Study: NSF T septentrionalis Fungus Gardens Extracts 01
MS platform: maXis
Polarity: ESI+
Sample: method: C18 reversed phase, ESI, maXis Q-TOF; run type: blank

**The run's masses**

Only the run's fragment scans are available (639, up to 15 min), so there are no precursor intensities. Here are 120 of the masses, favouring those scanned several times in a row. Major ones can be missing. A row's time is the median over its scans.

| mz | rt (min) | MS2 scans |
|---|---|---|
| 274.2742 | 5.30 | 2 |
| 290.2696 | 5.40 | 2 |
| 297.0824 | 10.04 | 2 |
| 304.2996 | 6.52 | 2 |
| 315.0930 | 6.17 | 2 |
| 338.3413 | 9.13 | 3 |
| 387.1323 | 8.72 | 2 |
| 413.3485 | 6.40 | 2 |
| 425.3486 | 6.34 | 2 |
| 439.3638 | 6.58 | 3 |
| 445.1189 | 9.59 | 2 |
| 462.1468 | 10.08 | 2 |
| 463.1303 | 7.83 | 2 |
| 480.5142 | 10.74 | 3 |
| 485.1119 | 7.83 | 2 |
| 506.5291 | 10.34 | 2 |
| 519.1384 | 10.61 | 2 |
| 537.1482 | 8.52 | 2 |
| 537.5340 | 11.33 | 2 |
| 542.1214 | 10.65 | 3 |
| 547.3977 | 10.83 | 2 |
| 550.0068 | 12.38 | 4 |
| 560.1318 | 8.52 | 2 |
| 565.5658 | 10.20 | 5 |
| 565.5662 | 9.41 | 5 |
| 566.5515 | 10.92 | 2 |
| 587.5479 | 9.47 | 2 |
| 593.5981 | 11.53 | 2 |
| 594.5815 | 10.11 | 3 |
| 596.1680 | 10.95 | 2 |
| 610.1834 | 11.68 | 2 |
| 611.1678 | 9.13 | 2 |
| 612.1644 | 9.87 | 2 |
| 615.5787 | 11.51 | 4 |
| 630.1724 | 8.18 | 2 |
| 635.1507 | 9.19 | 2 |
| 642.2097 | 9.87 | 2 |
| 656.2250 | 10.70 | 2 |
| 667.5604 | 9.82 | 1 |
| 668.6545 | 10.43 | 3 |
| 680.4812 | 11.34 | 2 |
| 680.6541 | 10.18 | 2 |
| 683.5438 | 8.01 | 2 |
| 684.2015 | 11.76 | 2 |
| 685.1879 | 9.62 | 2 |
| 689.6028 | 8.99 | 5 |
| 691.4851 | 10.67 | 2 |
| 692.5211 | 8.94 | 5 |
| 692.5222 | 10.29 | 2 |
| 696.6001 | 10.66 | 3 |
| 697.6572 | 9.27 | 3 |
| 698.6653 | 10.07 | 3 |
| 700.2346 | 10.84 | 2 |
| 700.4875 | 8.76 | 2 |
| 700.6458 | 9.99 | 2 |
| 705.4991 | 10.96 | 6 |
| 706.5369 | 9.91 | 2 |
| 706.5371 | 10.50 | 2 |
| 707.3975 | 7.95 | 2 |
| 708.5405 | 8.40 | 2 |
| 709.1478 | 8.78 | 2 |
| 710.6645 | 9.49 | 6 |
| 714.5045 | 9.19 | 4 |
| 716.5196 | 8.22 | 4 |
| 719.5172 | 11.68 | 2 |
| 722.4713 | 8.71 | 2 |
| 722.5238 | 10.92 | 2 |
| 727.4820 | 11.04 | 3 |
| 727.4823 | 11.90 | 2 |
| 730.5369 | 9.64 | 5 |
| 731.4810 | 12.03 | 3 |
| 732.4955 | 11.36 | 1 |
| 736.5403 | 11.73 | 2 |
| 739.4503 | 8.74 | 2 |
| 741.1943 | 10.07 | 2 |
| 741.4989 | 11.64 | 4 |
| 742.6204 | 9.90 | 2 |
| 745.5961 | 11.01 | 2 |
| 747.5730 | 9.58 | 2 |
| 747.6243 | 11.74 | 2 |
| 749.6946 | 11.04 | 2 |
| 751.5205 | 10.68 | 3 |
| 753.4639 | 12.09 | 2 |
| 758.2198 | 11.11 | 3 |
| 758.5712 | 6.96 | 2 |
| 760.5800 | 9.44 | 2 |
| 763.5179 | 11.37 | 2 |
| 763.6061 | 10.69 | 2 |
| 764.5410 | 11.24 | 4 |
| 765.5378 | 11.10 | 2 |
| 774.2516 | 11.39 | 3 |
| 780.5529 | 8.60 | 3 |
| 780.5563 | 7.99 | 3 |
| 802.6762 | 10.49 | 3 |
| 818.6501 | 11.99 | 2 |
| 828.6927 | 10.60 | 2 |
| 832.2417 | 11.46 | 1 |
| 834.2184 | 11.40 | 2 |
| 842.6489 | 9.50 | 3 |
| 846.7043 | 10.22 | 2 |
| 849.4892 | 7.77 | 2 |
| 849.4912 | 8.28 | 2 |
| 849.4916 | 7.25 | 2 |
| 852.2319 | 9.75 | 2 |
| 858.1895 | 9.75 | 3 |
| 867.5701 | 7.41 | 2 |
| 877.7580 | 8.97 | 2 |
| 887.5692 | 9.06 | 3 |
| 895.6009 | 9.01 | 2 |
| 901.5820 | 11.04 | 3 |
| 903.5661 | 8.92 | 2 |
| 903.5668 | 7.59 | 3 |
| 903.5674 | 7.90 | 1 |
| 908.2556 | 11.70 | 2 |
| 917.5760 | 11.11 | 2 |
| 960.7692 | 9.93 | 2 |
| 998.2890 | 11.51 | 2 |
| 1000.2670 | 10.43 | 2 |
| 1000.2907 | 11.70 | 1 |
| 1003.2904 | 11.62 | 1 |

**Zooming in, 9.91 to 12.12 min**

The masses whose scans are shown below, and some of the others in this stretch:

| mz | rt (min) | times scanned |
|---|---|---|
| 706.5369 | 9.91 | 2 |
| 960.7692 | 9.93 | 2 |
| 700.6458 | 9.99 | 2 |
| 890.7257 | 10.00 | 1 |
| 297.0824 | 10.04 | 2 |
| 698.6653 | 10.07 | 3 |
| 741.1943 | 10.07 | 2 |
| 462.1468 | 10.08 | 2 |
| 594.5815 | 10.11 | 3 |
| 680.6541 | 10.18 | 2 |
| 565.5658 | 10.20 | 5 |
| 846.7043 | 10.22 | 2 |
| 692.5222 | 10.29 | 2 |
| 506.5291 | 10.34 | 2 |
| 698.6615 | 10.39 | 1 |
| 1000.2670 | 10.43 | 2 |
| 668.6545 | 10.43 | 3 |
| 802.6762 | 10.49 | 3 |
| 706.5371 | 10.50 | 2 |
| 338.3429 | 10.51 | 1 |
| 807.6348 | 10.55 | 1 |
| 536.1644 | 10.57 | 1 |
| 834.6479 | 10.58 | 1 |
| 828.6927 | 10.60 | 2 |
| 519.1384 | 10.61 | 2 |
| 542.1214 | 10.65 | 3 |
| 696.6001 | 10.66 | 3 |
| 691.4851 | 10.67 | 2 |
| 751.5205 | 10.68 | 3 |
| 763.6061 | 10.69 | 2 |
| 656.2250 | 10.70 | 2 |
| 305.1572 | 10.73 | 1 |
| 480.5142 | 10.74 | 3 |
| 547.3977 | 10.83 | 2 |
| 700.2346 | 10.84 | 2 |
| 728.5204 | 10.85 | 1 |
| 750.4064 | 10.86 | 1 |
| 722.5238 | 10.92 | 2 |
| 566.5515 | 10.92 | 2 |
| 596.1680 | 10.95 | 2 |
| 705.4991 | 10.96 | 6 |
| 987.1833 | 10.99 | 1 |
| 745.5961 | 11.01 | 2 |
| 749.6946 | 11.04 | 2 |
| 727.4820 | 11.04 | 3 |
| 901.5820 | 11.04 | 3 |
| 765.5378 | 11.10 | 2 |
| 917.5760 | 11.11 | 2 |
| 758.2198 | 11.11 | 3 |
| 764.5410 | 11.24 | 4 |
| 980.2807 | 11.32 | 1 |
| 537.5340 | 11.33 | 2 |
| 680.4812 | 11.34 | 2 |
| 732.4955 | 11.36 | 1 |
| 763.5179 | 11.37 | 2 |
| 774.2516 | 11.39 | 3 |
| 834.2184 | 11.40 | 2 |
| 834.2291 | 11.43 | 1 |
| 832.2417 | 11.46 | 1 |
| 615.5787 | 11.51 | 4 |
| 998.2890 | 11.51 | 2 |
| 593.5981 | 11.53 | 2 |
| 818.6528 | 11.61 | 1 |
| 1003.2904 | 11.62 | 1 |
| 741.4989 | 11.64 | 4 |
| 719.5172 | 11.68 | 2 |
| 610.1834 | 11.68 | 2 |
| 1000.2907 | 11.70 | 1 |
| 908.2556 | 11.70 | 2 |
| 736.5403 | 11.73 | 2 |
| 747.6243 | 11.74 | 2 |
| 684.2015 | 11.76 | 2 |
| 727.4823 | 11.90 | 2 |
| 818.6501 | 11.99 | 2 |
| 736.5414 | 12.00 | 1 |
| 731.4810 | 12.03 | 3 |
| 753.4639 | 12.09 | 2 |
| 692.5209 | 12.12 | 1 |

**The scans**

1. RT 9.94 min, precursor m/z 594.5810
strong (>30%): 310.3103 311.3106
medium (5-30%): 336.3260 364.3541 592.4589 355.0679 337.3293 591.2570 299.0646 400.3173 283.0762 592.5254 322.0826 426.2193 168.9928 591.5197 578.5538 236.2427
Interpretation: Ion formula probably C38H76NO3+. (p = 0.88).
Assigned peaks: 310.3103 = C20H40NO+; 336.3260 = C22H42NO+

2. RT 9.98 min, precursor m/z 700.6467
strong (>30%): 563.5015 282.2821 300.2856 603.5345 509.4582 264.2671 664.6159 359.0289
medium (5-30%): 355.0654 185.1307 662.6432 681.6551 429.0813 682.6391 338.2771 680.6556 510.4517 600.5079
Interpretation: Ion formula probably C42H86NO6+. This scan alone may not settle the call. Much of the strong signal is not assigned to this ion.

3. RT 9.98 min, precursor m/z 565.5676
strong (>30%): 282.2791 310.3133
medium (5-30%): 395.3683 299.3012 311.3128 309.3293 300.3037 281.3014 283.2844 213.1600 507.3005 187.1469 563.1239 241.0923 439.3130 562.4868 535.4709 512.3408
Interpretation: Ion formula probably C36H73N2O2+.

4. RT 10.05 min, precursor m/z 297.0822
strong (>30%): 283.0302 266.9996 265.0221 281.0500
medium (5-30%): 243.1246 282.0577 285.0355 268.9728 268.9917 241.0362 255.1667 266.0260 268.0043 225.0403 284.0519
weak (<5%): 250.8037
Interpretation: Reads as siloxane background ion. This scan alone may not settle the call. (p = 0.93)

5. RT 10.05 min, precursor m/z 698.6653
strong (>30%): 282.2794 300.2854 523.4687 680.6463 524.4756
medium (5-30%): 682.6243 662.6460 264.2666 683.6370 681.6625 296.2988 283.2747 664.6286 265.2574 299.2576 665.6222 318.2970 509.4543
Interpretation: Probably Cer 43:0;O4, C43H87NO5, as [M+H]+.

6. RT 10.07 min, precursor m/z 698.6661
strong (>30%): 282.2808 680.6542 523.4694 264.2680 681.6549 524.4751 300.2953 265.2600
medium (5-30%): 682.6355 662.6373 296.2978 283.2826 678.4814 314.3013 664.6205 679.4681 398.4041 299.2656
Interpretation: Ion formula C43H88NO5+; adduct and structure open. Much of the strong signal is not assigned to this ion.

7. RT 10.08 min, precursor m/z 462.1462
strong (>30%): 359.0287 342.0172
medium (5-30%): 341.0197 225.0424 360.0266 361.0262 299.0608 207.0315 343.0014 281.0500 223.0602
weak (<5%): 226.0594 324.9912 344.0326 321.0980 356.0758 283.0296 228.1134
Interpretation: Reads as siloxane background ion. (p = 0.95)

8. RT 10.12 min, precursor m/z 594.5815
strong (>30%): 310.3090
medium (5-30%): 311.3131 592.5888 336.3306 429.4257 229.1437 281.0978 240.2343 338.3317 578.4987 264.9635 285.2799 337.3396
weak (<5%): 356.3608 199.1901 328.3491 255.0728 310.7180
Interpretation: Ion formula C38H76NO3+; adduct and structure open. (p = 0.90). Likely class: Fatty Acyls.
Assigned peaks: 285.2799 = C18H37O2+; 310.3090 = C20H40NO+

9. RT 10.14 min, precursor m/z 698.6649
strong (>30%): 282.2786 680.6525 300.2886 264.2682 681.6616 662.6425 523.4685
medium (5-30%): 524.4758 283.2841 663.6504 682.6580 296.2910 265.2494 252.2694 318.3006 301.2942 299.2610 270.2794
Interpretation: C43H88NO5+; most likely C43H87NO5 as [M+H]+. No structure assigned. (p = 0.96).
Assigned peaks: 252.2694 = C17H34N+; 264.2682 = C18H34N+; 270.2794 = C17H36NO+; 282.2786 = C18H36NO+; 300.2886 = C18H38NO2+; 318.3006 = C18H40NO3+; 662.6425 = C43H84NO3+ loss of 2 H2O; 680.6525 = C43H86NO4+ loss of H2O

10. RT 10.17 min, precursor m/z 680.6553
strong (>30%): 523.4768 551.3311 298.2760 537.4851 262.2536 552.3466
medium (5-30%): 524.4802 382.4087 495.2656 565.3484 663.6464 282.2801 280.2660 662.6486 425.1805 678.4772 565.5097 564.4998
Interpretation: Ion formula probably C43H86NO4+.

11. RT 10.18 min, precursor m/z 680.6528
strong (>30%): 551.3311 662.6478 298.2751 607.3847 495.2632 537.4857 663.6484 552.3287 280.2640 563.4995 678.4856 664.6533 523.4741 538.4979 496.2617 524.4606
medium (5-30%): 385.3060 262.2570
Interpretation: Ion formula probably C43H86NO4+. Much of the strong signal is not assigned to this ion.

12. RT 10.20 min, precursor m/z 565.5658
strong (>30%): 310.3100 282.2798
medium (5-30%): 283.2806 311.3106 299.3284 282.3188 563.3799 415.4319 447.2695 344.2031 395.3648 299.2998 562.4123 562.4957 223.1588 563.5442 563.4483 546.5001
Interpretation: Ion formula probably C36H73N2O2+. (p = 0.87).
Ranked candidates for C36H72N2O2 [M+H]+: N-[2-(hexadecanoylamino)ethyl]octadecanamide, CCCCCCCCCCCCCCCCCC(=O)NCCNC(=O)CCCCCCCCCCCCCCC, p=0.20; N-[4-(hexadecanoylamino)butyl]hexadecanamide, CCCCCCCCCCCCCCCC(=O)NCCCCNC(=O)CCCCCCCCCCCCCCC, p=0.06; none of these, p=0.74
Assigned peaks: 282.2798 = C18H36NO+; 310.3100 = C20H40NO+

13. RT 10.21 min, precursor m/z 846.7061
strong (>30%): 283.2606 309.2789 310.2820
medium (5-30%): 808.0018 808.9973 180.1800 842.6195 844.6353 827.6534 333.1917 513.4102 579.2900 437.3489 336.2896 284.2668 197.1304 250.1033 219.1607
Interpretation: Ion formula probably C48H96NO10+.

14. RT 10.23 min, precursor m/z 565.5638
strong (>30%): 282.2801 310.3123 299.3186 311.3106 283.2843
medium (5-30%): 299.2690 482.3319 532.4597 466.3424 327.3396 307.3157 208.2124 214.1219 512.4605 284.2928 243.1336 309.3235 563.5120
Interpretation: Ion formula C36H73N2O2+; adduct and structure open. This scan alone may not settle the call.

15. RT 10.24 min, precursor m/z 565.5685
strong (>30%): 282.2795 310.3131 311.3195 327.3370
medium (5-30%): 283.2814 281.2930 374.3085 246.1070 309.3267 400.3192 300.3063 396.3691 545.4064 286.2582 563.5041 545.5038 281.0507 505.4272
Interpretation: Ion formula C36H73N2O2+; adduct and structure open. This scan alone may not settle the call.

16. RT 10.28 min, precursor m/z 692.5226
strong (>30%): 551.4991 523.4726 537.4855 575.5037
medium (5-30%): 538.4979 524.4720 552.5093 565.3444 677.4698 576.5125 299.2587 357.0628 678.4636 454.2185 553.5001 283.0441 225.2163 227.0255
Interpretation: phosphatidylethanolamine; PE 32:0; C37H74NO8P; [M+H]+.
Assigned peaks: 299.2587 = C18H35O3+; 523.4726 = C33H63O4+ loss of C4H12NO4P; 537.4855 = C34H65O4+ loss of C3H10NO4P; 576.5125 = C33H71NO4P+ loss of C4H4O4

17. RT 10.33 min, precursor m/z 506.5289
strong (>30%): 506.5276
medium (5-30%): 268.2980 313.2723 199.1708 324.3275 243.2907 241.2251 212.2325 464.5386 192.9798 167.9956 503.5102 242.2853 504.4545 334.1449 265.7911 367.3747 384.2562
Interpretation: Ion formula probably C34H68NO+.

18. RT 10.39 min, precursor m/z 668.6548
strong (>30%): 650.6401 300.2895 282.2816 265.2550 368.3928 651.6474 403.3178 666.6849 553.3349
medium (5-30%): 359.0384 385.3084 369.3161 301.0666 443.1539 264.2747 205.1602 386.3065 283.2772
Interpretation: Ion formula probably C42H86NO4+.

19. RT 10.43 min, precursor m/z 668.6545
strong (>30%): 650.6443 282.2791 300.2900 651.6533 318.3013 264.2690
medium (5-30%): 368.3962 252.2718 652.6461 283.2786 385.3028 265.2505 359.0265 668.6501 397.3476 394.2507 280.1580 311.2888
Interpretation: Tentatively the lipid Cer 42:0;O3 (C42H85NO4, [M+H]+). (p = 0.57).
Assigned peaks: 264.2690 = C18H34N+; 282.2791 = C18H36NO+; 300.2900 = C18H38NO2+; 318.3013 = C18H40NO3+; 650.6443 = C42H84NO3+ loss of H2O; 668.6501 = precursor

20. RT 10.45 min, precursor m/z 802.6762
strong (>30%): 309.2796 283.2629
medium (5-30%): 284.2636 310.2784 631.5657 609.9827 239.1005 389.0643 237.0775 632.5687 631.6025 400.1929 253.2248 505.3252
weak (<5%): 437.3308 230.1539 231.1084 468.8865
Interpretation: Ion formula probably C46H92NO9+. This scan alone may not settle the call. (p = 0.69).
Ranked candidates for C46H88O9 [M+NH4]+: CCCCCCCCC=CCCCCCCCC(=O)OCCOCCOCCOCCOCCOCCOC(=O)CCCCCCCCCCCCCCC (in silico), p=0.12; none of these, p=0.88
Assigned peaks: 230.1539 = C15H20NO+; 283.2629 = C18H35O2+; 309.2796 = C20H37O2+

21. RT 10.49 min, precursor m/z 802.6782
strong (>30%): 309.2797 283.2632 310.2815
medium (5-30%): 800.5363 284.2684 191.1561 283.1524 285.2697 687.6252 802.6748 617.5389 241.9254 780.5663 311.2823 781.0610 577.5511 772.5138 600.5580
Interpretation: Ion formula probably C46H92NO9+. This scan alone may not settle the call. (p = 0.69).
Ranked candidates for C46H88O9 [M+NH4]+: CCCCCCCCC=CCCCCCCCC(=O)OCCOCCOCCOCCOCCOCCOC(=O)CCCCCCCCCCCCCCC (in silico), p=0.12; none of these, p=0.88
Assigned peaks: 283.1524 = C15H23O5+; 283.2632 = C18H35O2+; 309.2797 = C20H37O2+; 600.5580 = C36H74NO5+; 687.6252 = C45H83O4+; 802.6748 = precursor

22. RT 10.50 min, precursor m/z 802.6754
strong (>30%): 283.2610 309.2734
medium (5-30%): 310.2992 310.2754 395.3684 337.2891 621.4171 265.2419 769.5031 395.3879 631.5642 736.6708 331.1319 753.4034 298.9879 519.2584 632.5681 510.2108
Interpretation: Ion formula probably C46H92NO9+. This scan alone may not settle the call.

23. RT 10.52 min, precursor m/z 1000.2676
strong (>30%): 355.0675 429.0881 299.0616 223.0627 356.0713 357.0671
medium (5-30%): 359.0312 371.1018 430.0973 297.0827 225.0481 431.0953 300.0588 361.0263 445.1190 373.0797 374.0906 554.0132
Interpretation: Reads as siloxane background ion. (p = 0.95)

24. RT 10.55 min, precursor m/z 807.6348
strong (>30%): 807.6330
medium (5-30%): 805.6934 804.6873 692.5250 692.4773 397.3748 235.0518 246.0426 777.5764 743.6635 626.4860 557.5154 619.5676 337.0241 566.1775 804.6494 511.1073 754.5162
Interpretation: Ion formula probably C46H88NaO9+. This ion alone may not settle the call.

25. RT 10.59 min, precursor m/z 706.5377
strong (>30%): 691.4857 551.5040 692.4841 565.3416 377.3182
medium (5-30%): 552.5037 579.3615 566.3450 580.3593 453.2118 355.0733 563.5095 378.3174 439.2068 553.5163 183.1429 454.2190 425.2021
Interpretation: C38H77NO8P+; most likely C38H73O8P as [M+NH4]+. No structure assigned. Much of the strong signal is not assigned to this ion.

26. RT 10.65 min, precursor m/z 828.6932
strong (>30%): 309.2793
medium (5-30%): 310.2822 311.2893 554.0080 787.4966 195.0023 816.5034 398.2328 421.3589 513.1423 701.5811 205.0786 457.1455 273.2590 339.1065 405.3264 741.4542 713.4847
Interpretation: Tentatively CCCCCCCCC=CCCCCCCCC(=O)OCCOCCOCCOCCOCCOCCOC(=O)CCCCCCCC=CCCCCCCCC or a related isomer (C48H90O9, [M+NH4]+). This scan alone may not settle the call. (p = 0.58).
Assigned peaks: 309.2793 = C20H37O2+

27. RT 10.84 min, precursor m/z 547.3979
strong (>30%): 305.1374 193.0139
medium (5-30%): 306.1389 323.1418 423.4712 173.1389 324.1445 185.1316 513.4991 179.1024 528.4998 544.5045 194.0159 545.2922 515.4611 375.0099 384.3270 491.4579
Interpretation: C33H55O6+; most likely C33H54O6 as [M+H]+. No structure assigned. (p = 0.98). Likely class: Benzene and substituted derivatives.
Assigned peaks: 185.1316 = C14H17+; 193.0139 = C9H5O5+; 305.1374 = C17H21O5+

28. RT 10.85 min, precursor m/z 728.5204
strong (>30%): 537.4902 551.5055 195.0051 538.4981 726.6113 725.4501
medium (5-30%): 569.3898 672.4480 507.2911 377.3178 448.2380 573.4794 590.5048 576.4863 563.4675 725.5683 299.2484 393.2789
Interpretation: Tentative formulas, best first: C40H75NO8P+, score 0.47. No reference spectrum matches.

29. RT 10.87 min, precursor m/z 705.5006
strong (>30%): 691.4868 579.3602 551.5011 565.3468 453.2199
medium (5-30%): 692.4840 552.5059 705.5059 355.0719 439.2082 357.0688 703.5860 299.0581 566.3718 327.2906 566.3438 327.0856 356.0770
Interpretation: Ion formula probably C45H70O4P+. This scan alone may not settle the call. (p = 0.77).
Ranked candidates for C45H69O4P [M+H]+: tris(2-nonylphenyl) phosphate, CCCCCCCCCc1ccccc1OP(=O)(Oc1ccccc1CCCCCCCCC)Oc1ccccc1CCCCCCCCC, p=0.15; tris(4-nonylphenyl) phosphate, CCCCCCCCCc1ccc(OP(=O)(Oc2ccc(CCCCCCCCC)cc2)Oc2ccc(CCCCCCCCC)cc2)cc1, p=0.04; none of these, p=0.81
Assigned peaks: 453.2199 = C27H34O4P+; 579.3602 = C36H52O4P+ loss of C9H18; 691.4868 = C44H68O4P+ loss of CH2; 705.5059 = precursor

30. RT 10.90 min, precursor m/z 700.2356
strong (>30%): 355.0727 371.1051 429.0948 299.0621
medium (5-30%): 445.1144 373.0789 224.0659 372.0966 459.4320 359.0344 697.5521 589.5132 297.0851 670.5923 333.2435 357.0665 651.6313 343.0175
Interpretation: Reads as siloxane background ion. This scan alone may not settle the call. (p = 0.93)

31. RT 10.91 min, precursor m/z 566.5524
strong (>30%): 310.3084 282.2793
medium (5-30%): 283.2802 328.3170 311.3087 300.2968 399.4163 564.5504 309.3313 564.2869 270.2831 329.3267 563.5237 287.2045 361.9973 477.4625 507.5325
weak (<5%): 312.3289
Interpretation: Ion formula C36H72NO3+; adduct and structure open. This scan alone may not settle the call.

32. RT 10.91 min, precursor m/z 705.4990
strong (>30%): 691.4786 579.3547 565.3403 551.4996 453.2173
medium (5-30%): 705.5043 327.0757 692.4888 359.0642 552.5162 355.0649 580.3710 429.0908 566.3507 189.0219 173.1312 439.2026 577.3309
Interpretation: Ion formula probably C45H70O4P+. This scan alone may not settle the call.

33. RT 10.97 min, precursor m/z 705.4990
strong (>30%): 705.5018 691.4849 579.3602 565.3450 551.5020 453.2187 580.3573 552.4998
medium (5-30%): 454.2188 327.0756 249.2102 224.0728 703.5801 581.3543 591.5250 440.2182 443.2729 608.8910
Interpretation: Ion formula probably C45H70O4P+. This scan alone may not settle the call.

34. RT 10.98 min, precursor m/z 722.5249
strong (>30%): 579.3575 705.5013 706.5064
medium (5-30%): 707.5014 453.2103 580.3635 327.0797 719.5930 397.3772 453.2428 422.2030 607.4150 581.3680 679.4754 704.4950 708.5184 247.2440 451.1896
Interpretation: Tentative formulas, best first: C47H68N3O3+, score 0.69. Assuming C47H68N3O3+: peaks explained: 705.5013 C47H65N2O3+, 607.4150 C42H55O3+, 579.3575 C38H47N2O3+, 453.2428 C31H33O3+, 397.3772 C24H49N2O2+. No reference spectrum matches.

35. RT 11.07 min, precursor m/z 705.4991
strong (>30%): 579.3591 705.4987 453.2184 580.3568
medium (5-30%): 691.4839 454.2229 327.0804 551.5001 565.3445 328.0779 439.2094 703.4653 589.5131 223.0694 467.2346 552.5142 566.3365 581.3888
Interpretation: Ion formula probably C45H70O4P+. This scan alone may not settle the call. (p = 0.78).
Ranked candidates for C45H69O4P [M+H]+: tris(2-nonylphenyl) phosphate, CCCCCCCCCc1ccccc1OP(=O)(Oc1ccccc1CCCCCCCCC)Oc1ccccc1CCCCCCCCC, p=0.15; tris(4-nonylphenyl) phosphate, CCCCCCCCCc1ccc(OP(=O)(Oc2ccc(CCCCCCCCC)cc2)Oc2ccc(CCCCCCCCC)cc2)cc1, p=0.04; none of these, p=0.81
Assigned peaks: 453.2184 = C27H34O4P+; 467.2346 = C28H36O4P+; 565.3445 = C35H50O4P+ loss of C10H20; 579.3591 = C36H52O4P+ loss of C9H18; 691.4839 = C44H68O4P+ loss of CH2; 705.4987 = precursor

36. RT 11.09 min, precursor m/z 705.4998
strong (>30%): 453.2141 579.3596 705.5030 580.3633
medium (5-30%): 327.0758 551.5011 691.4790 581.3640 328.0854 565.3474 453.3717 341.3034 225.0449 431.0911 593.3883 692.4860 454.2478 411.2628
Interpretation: Ion formula probably C45H70O4P+. This scan alone may not settle the call.

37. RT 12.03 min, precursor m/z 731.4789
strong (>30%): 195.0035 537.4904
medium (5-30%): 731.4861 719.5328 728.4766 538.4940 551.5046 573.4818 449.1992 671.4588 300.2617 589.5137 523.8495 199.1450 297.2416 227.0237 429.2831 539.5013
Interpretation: C37H73NaO10P+; most likely C37H73O10P as [M+Na]+. No structure assigned. This scan alone may not settle the call. (p = 0.87).
Assigned peaks: 195.0035 = C3H9NaO6P+; 297.2416 = C18H33O3+; 539.5013 = C34H67O4+ loss of C3H6NaO6P; 551.5046 = C35H67O4+ loss of C2H6NaO6P; 589.5137 = C36H70NaO4+ loss of CH3O6P; 671.4588 = C35H69NaO8P+ loss of C2H4O2; 731.4861 = precursor

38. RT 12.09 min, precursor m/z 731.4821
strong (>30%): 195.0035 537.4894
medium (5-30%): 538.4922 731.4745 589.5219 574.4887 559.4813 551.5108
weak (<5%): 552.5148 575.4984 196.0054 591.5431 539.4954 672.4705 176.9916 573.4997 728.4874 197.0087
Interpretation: C37H73NaO10P+; most likely C37H73O10P as [M+Na]+. No structure assigned. (p = 0.93).
Assigned peaks: 195.0035 = C3H9NaO6P+; 537.4894 = C34H65O4+ loss of C3H8NaO6P; 575.4984 = C35H68NaO4+ loss of C2H5O6P; 731.4745 = precursor

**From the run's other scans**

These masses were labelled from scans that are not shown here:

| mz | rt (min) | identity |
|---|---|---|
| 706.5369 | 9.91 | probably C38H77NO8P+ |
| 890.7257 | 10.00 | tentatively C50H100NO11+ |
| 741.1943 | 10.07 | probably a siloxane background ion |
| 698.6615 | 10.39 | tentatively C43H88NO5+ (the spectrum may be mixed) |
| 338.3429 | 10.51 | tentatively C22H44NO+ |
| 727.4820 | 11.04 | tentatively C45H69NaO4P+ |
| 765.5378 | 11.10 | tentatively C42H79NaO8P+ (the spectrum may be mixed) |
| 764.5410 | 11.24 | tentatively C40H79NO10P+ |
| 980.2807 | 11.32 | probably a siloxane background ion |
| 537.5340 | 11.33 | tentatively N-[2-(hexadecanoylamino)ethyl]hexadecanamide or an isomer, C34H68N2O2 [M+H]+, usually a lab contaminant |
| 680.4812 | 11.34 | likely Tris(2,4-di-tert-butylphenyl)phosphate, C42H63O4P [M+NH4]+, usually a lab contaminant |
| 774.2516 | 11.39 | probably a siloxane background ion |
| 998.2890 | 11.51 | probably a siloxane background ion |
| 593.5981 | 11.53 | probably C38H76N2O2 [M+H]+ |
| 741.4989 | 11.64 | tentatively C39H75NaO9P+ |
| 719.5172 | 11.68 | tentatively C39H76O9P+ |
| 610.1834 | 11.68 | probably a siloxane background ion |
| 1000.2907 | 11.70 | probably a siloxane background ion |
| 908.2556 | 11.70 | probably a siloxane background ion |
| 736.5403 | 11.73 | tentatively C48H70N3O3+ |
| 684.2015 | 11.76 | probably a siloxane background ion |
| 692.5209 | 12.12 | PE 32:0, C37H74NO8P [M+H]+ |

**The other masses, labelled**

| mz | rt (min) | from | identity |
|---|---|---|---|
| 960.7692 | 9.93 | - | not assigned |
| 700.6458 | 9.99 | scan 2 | tentatively C42H86NO6+ (the spectrum may be mixed) |
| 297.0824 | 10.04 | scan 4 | probably a siloxane background ion |
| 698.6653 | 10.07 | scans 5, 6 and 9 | likely Cer 43:0;O4, C43H87NO5 [M+H]+ |
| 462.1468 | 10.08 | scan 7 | probably a siloxane background ion |
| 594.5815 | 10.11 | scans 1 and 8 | tentatively C38H76NO3+ |
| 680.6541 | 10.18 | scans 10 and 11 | tentatively C43H86NO4+ |
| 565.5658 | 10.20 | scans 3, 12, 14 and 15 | tentatively C36H73N2O2+ |
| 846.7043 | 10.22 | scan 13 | tentatively C48H96NO10+ |
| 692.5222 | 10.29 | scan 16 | PE 32:0, C37H74NO8P [M+H]+ |
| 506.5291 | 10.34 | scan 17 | tentatively C34H68NO+ |
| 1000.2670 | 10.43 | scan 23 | probably a siloxane background ion |
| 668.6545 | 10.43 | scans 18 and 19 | tentatively Cer 42:0;O3, C42H85NO4 [M+H]+ |
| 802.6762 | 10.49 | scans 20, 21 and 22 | tentatively C46H92NO9+ |
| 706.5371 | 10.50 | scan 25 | probably C38H73O8P [M+NH4]+ (the spectrum may be mixed) |
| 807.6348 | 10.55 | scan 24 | tentatively C46H88NaO9+ |
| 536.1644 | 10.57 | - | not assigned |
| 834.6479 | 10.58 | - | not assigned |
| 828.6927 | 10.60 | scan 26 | tentatively CCCCCCCCC=CCCCCCCCC(=O)OCCOCCOCCOCCOCCOCCOC(=O)CCCCCCCC=CCCCCCCCC or an isomer, C48H90O9 [M+NH4]+, usually a lab contaminant |
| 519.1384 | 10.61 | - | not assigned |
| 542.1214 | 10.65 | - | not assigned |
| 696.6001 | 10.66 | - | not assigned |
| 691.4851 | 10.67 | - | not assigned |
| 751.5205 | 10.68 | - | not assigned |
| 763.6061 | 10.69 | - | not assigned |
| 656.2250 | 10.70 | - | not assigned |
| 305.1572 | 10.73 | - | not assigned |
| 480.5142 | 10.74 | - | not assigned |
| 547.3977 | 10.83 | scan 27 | probably C33H54O6 [M+H]+ |
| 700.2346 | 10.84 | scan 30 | probably a siloxane background ion |
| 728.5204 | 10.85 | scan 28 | not assigned |
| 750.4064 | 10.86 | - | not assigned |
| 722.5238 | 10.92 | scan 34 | not assigned |
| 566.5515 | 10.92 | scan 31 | probably C36H72NO3+ |
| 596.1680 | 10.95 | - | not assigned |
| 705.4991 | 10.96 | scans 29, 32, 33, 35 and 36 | tentatively C45H70O4P+ |
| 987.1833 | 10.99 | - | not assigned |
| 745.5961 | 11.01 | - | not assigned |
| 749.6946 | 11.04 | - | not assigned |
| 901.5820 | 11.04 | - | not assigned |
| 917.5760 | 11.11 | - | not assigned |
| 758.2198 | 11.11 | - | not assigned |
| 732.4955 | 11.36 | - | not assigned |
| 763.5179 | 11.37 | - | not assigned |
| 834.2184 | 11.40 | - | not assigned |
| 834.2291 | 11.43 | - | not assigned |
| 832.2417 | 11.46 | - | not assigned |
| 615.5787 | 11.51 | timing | probably [M+Na]+ of the molecule that gives 593.5981 (C38H76N2O2) |
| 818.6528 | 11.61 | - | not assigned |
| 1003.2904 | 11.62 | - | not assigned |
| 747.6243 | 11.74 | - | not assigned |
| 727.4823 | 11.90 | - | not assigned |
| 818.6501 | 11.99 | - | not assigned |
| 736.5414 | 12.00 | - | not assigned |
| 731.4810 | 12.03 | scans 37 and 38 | probably C37H73O10P [M+Na]+ |
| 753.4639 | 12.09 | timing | probably [M+2Na-H]+ of the molecule that gives 731.4810 (C37H73O10P) |

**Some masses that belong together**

- At 11.53 min, 2 masses probably come from one molecule, C38H76N2O2: 593.5981 [M+H]+ and 615.5787 [M+Na]+.
- At 12.03 min, 2 masses probably come from one molecule, C37H73O10P: 731.4810 [M+Na]+ and 753.4639 [M+2Na-H]+.